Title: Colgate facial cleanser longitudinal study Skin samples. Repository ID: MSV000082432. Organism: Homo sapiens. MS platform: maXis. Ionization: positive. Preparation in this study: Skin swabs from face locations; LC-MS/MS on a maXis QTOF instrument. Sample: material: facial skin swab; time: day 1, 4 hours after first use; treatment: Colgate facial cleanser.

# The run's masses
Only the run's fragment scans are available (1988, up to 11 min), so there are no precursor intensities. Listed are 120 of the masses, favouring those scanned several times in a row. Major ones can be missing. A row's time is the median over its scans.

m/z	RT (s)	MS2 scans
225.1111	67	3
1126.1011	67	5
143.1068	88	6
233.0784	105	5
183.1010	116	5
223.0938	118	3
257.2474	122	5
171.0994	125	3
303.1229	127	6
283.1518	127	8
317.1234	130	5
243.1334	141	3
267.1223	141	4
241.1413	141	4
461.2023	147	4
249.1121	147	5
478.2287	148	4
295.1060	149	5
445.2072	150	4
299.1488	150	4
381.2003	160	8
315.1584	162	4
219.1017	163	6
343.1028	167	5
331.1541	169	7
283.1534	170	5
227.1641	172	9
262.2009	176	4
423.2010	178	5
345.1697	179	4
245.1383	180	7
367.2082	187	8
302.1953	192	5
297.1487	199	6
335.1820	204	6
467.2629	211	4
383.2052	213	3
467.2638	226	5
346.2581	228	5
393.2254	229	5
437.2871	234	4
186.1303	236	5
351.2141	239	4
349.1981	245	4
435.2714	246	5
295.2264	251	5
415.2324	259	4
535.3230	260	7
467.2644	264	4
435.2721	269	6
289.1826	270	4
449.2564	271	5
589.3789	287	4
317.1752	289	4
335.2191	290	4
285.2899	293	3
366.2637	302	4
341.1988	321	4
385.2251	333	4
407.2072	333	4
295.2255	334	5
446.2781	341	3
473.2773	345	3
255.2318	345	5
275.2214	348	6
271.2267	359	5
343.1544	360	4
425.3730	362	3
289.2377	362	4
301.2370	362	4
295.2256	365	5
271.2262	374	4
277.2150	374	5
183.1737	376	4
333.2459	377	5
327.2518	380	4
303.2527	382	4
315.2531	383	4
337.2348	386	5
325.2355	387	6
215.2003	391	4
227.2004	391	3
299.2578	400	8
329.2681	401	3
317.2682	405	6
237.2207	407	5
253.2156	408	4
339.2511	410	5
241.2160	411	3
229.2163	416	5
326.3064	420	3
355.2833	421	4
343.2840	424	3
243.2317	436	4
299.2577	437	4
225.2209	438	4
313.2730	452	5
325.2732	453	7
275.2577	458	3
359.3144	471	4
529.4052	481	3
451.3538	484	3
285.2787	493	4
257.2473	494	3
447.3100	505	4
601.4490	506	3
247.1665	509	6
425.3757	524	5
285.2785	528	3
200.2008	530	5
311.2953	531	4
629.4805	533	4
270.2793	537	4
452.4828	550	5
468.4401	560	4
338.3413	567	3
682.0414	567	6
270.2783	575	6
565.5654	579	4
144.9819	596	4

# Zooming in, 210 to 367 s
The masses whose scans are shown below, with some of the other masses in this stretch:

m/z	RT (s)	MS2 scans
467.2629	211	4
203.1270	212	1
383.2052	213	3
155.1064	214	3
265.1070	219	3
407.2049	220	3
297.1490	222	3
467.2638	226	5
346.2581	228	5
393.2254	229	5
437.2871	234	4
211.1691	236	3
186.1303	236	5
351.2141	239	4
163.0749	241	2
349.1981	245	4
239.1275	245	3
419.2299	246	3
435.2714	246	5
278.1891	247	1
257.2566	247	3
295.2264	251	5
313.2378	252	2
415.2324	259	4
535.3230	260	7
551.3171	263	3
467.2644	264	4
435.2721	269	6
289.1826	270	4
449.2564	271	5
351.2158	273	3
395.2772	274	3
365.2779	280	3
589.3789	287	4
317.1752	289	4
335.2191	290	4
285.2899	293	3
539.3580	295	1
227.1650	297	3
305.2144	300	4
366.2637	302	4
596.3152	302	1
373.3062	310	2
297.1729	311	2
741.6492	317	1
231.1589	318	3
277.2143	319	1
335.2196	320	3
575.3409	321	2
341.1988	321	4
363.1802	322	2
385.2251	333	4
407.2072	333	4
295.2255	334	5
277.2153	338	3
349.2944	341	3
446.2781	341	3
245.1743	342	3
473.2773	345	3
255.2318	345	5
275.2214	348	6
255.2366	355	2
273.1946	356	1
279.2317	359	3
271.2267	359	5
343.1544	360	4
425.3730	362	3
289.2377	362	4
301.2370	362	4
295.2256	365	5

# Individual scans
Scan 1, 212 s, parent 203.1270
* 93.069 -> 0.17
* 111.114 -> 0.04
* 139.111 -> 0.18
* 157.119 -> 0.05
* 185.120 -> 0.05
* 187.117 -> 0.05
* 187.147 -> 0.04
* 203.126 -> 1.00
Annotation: Likely formula C10H18O4 ([M+H]+, ion C10H19O4+).
Chance of each structure for C10H18O4 [M+H]+: Sebacic acid, O=C(O)CCCCCCCCC(=O)O: 0.14; something else: 0.86
Peak assignments: 203.126: C10H19O4+ (precursor); 139.111: C9H15O+; 93.069: C7H9+

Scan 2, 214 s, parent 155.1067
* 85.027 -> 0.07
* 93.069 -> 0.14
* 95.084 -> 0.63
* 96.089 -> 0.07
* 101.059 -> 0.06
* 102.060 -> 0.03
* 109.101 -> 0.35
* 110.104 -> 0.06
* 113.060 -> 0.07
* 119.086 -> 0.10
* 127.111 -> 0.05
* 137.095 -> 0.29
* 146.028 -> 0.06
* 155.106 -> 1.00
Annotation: Composition C9H15O2+; not identified further.
Peak assignments: 155.106: C9H15O2+ (precursor); 137.095: C9H13O+; 127.111: C8H15O+; 119.086: C9H11+; 113.060: C6H9O2+; 109.101: C8H13+; 101.059: C5H9O2+; 95.084: C7H11+; 93.069: C7H9+; 85.027: C4H5O2+

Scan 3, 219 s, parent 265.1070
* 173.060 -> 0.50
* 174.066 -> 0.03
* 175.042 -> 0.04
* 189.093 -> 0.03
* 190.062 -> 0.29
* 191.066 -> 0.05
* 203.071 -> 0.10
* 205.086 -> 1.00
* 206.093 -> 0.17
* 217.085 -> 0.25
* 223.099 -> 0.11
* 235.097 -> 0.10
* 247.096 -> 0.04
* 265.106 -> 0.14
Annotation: Composition C14H17O5+; not identified further.
Peak assignments: 265.106: C14H17O5+ (precursor); 235.097: C13H15O4+; 217.085: C13H13O3+; 205.086: C12H13O3+; 203.071: C12H11O3+; 173.060: C11H9O2+

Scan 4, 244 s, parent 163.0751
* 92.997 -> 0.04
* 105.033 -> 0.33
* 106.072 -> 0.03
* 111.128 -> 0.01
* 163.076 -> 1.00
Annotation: Composition C10H11O2+; not identified further. Possibly formed in the source.
Peak assignments: 163.076: C10H11O2+ (precursor); 105.033: C7H5O+

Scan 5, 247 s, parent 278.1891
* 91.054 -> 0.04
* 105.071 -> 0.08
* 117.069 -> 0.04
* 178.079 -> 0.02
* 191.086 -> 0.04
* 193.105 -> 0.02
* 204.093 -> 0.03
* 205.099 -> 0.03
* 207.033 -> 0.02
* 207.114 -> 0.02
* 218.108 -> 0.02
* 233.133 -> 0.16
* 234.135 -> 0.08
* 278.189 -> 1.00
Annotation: Composition C20H24N+; not identified further.
Peak assignments: 278.189: C20H24N+ (precursor); 233.133: C18H17+; 205.099: C16H13+; 191.086: C15H11+; 117.069: C9H9+; 105.071: C8H9+; 91.054: C7H7+

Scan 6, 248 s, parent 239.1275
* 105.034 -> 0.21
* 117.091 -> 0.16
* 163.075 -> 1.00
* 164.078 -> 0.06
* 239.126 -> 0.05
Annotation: Likely formula C13H18O4 ([M+H]+, ion C13H19O4+). Likely class: Benzene and substituted derivatives.
Peak assignments: 239.126: C13H19O4+ (precursor); 163.075: C10H11O2+; 117.091: C6H13O2+; 105.034: C7H5O+

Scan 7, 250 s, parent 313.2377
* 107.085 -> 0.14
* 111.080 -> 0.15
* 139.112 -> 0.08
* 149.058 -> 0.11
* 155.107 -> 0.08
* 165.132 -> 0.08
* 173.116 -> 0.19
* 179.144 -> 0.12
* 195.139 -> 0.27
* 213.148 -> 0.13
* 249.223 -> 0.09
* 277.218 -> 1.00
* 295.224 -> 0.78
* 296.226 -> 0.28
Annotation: Composition C18H33O4+; not identified further.
Peak assignments: 295.224: C18H31O3+; 277.218: C18H29O2+; 213.148: C12H21O3+; 195.139: C12H19O2+; 179.144: C12H19O+; 173.116: C9H17O3+; 155.107: C9H15O2+; 139.112: C9H15O+; 111.080: C7H11O+; 107.085: C8H11+

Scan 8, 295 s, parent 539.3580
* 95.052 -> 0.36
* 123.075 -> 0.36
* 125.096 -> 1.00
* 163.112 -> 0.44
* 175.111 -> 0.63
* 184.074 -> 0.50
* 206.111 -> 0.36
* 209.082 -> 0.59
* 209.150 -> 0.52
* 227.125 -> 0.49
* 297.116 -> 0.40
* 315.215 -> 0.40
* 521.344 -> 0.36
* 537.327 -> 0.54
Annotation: No confident match or formula.

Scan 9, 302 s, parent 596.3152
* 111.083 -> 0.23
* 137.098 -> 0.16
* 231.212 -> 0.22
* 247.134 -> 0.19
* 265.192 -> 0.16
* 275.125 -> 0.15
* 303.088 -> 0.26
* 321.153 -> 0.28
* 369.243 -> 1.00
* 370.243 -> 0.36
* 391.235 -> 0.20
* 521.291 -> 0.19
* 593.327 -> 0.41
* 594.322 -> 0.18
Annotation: Unknown.

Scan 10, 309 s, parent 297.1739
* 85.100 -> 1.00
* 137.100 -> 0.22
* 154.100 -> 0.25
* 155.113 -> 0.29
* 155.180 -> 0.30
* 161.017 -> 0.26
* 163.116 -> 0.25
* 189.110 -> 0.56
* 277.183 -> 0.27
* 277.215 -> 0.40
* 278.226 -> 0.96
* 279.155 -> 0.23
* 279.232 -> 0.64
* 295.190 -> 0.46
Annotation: Low-mass fragments fit 155.180 C11H23+, 85.100 C6H13+.

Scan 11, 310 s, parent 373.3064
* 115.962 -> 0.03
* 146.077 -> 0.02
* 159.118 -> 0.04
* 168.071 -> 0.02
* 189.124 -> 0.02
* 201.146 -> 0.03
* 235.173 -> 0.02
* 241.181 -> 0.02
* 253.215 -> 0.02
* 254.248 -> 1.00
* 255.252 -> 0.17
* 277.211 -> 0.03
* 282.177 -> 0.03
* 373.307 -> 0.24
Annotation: [M+H]+ of C20H40N2O4; a weak lead is CCCCCCCCCCCCCC(=O)NCCN(CCO)CC(=O)O or something close to it. Likely class: Carboxylic acids and derivatives. A better scan would help confirm this.
Peak assignments: 373.307: C20H41N2O4+ (precursor); 254.248: C16H32NO+

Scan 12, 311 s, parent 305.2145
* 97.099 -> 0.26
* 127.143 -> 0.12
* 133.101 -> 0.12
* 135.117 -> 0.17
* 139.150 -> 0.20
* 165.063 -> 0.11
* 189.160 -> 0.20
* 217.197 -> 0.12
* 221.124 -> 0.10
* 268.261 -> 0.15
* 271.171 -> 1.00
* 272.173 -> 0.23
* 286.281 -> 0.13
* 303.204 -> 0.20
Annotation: Ion formula probably C16H33O3S+. A better scan would help confirm this.

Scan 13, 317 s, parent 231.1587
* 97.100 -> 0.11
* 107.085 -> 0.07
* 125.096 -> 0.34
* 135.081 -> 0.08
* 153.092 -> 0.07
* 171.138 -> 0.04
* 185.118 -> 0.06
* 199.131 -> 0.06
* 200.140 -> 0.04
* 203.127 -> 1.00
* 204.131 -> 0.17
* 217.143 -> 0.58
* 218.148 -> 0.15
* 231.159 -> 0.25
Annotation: Tentatively 9-O-ethyl 1-O-methyl nonanedioate, CCOC(=O)CCCCCCCC(=O)OC (C12H22O4, [M+H]+).
Chance of each structure for C12H22O4 [M+H]+: 9-O-ethyl 1-O-methyl nonanedioate, CCOC(=O)CCCCCCCC(=O)OC: 0.64; something else: 0.36
Peak assignments: 231.159: C12H23O4+ (precursor); 217.143: C11H21O4+; 203.127: C10H19O4+; 185.118: C10H17O3+; 135.081: C9H11O+; 125.096: C8H13O+; 107.085: C8H11+; 97.100: C7H13+

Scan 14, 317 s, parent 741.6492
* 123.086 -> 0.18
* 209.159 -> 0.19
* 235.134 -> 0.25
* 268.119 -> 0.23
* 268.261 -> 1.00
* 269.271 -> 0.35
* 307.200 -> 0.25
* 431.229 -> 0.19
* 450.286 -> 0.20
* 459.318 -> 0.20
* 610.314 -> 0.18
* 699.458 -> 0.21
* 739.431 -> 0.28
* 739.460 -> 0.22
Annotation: Ion formula probably C42H85N4O6+. A better scan would help confirm this.

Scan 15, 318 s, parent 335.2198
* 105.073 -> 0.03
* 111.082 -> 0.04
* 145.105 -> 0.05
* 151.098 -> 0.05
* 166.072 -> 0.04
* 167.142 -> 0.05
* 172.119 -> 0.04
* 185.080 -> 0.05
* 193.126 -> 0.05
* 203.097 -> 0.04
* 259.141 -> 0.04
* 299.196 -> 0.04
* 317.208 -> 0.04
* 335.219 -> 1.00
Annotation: Ion formula probably C20H31O4+. A better scan would help confirm this.

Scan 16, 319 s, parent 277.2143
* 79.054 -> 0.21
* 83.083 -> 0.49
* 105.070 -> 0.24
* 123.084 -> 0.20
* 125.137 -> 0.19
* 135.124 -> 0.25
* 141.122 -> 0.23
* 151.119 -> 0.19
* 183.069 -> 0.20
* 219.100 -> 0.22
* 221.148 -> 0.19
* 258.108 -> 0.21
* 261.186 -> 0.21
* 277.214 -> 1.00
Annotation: Composition C18H29O2+; not identified further. A better scan would help confirm this. Some main peaks are unassigned, so the spectrum may be mixed.

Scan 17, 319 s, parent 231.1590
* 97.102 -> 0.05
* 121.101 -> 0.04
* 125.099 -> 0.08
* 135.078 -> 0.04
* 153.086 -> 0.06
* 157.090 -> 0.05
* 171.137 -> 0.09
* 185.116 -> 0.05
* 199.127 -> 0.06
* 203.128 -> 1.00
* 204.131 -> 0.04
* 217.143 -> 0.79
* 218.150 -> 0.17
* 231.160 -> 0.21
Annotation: Tentatively 9-O-ethyl 1-O-methyl nonanedioate, CCOC(=O)CCCCCCCC(=O)OC (C12H22O4, [M+H]+). Likely class: Fatty Acyls.
Chance of each structure for C12H22O4 [M+H]+: 9-O-ethyl 1-O-methyl nonanedioate, CCOC(=O)CCCCCCCC(=O)OC: 0.63; something else: 0.37
Peak assignments: 231.160: C12H23O4+ (precursor); 217.143: C11H21O4+; 203.128: C10H19O4+; 185.116: C10H17O3+; 171.137: C10H19O2+; 121.101: C9H13+; 97.102: C7H13+

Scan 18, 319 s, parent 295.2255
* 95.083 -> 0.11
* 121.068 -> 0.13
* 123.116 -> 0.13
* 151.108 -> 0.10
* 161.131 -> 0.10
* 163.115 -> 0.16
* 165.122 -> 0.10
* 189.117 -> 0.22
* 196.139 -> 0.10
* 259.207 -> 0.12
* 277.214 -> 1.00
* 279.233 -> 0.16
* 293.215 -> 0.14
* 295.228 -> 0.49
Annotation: Composition C18H31O3+; not identified further. Likely class: Fatty Acyls.
Peak assignments: 295.228: C18H31O3+ (precursor); 277.214: C18H29O2+; 259.207: C18H27O+; 123.116: C9H15+

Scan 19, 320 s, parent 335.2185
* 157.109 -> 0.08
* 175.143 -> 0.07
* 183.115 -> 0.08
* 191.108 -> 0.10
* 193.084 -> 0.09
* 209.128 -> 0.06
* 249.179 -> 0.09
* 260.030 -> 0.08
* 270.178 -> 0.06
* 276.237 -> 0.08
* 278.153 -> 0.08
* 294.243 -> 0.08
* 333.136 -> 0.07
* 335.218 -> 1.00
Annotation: Ion formula probably C20H31O4+. A better scan would help confirm this.

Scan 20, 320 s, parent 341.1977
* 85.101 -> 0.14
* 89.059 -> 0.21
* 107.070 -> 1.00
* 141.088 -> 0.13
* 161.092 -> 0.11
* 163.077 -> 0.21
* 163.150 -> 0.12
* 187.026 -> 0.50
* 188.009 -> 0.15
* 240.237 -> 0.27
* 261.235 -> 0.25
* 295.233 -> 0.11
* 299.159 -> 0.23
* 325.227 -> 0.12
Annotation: Composition C15H33O6S+; not identified further. A better scan would help confirm this.

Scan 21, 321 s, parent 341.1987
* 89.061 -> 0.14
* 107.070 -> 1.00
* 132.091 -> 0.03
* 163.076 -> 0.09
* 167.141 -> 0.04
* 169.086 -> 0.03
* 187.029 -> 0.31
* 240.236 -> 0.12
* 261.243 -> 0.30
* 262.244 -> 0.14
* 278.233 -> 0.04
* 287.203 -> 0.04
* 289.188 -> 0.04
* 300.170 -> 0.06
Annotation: [M+H]+ of C15H32O6S; a weak lead is 2-(2-undecoxyethoxy)ethyl hydrogen sulfate, CCCCCCCCCCCOCCOCCOS(=O)(=O)O or something close to it. Likely class: Organic sulfuric acids and derivatives. A better scan would help confirm this.
Peak assignments: 261.243: C15H33O3+; 163.076: C10H11O2+; 107.070: C4H11O3+

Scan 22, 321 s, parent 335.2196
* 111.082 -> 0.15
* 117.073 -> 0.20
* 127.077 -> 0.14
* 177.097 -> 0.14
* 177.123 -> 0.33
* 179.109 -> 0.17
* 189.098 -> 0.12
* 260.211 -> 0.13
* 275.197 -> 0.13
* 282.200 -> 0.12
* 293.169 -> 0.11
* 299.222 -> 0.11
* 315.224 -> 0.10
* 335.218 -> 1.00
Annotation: Ion formula probably C20H31O4+. A better scan would help confirm this.

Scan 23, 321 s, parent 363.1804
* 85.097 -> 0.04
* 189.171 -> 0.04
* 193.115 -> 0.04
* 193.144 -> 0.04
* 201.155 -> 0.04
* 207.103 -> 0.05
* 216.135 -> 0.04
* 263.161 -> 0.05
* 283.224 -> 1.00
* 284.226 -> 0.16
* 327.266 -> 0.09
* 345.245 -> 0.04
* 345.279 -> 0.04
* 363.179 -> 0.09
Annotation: Elutes with scan 21, and together they fit one molecule, C15H32O6S, as [M+H]+ there and [M+Na]+ here. The ion is then C15H32NaO6S+.
Chance of each structure for C15H32O6S [M+Na]+: 2-(2-undecoxyethoxy)ethyl hydrogen sulfate, CCCCCCCCCCCOCCOCCOS(=O)(=O)O: 0.18; (3-dodecoxy-2-hydroxypropyl) hydrogen sulfate, CCCCCCCCCCCCOCC(O)COS(=O)(=O)O: 0.09; (2-dodecoxy-3-hydroxypropyl) hydrogen sulfate, CCCCCCCCCCCCOC(CO)COS(=O)(=O)O: 0.03; something else: 0.70
Peak assignments: 363.179: C15H32NaO6S+ (precursor); 283.224: C15H32NaO3+; 207.103: C9H19O3S+; 193.144: C9H21O4+

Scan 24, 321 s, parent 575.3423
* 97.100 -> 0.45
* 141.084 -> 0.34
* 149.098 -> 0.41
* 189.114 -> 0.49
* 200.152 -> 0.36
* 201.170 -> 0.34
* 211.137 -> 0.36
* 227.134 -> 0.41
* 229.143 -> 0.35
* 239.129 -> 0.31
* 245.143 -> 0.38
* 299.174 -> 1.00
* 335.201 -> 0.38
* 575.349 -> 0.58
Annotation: Low-mass fragments fit 97.100 C7H13+.

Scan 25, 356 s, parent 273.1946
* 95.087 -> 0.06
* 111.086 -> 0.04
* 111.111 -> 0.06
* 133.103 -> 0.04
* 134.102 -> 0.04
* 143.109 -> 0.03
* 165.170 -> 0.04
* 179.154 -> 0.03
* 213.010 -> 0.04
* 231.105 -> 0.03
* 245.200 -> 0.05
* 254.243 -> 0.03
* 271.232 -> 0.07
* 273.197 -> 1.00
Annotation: Neutral losses: CO to 245.200.

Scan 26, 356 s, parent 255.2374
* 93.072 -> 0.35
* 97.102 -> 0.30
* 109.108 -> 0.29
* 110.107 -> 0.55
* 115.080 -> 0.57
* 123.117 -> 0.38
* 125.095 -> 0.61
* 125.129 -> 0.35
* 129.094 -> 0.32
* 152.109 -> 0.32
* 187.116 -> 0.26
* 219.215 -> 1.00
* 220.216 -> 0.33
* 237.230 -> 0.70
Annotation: Neutral losses: 2 H2O to 219.215.

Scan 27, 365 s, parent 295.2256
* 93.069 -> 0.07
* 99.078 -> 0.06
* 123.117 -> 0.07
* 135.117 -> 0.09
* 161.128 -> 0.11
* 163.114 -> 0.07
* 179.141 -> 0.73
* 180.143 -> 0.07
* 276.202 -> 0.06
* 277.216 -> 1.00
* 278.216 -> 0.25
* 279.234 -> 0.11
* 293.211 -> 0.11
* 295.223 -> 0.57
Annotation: Tentative: FA 18:3;O (C18H30O3, [M+H]+).
Peak assignments: 295.223: C18H31O3+ (precursor); 277.216: C18H29O2+; 179.141: C12H19O+; 135.117: C10H15+; 93.069: C7H9+

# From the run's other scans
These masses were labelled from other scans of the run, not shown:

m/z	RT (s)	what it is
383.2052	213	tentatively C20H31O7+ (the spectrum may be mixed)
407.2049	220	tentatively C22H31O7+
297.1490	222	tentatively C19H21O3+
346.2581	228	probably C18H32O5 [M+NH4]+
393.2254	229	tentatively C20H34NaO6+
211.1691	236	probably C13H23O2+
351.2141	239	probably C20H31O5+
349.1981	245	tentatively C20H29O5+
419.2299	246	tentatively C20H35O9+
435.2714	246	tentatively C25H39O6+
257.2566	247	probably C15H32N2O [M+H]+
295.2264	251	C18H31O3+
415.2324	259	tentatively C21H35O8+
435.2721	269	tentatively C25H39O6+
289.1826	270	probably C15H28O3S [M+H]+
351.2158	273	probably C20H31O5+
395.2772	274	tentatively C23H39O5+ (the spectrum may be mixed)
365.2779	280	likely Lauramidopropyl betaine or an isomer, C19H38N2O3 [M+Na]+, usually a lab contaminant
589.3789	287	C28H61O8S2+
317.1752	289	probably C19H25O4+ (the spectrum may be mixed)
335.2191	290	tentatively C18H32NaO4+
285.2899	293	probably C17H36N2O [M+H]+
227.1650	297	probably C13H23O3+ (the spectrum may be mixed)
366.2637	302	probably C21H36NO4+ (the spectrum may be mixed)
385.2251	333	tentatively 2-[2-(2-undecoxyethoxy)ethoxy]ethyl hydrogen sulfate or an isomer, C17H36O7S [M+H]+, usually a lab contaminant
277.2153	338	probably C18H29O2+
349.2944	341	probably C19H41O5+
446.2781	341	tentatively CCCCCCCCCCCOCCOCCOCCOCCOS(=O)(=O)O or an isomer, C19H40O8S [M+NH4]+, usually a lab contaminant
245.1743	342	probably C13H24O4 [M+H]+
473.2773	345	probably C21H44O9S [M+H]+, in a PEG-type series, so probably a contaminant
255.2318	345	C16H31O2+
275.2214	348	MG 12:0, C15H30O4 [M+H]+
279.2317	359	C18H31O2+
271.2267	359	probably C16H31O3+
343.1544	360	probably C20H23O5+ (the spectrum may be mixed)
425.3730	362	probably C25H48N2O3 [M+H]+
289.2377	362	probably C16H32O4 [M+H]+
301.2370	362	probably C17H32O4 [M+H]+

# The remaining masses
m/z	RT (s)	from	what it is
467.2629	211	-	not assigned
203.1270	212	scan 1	probably C10H18O4 [M+H]+
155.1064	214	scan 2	C9H15O2+
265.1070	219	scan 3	C14H17O5+
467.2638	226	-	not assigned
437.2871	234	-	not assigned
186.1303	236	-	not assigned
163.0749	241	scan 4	C10H11O2+
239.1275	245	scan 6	probably C13H18O4 [M+H]+
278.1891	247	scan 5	C20H24N+
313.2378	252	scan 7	C18H33O4+
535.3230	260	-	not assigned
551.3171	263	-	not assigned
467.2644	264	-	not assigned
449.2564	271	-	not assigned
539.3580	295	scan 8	not assigned
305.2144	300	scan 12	tentatively C16H33O3S+
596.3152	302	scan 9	not assigned
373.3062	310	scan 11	tentatively CCCCCCCCCCCCCC(=O)NCCN(CCO)CC(=O)O or an isomer, C20H40N2O4 [M+H]+, usually a lab contaminant
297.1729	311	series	likely a PEG-type polymer or detergent, in a series 44.026 Da apart in neutral mass
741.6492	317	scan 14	tentatively C42H85N4O6+
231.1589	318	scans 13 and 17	tentatively 9-O-ethyl 1-O-methyl nonanedioate, C12H22O4 [M+H]+
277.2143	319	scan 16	probably C18H29O2+ (the spectrum may be mixed)
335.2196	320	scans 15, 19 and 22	tentatively C20H31O4+
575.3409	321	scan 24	not assigned
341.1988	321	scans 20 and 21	tentatively 2-(2-undecoxyethoxy)ethyl hydrogen sulfate or an isomer, C15H32O6S [M+H]+, usually a lab contaminant
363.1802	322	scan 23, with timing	probably [M+Na]+ of the molecule that gives 341.1988 (tentatively 2-(2-undecoxyethoxy)ethyl hydrogen sulfate or an isomer), usually a lab contaminant
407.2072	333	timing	probably [M+Na]+ of the molecule that gives 385.2251 (C17H36O7S), usually a lab contaminant
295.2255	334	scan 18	C18H31O3+
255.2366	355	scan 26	not assigned
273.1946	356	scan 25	not assigned
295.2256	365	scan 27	tentatively FA 18:3;O or an isomer, C18H30O3 [M+H]+

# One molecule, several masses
- At 321 s, 2 masses probably come from one molecule, tentatively 2-(2-undecoxyethoxy)ethyl hydrogen sulfate or an isomer (C15H32O6S), usually a lab contaminant: 341.1988 [M+H]+ and 363.1802 [M+Na]+.
- At 333 s, 2 masses probably come from one molecule, tentatively 2-[2-(2-undecoxyethoxy)ethoxy]ethyl hydrogen sulfate or an isomer (C17H36O7S), usually a lab contaminant: 385.2251 [M+H]+ and 407.2072 [M+Na]+.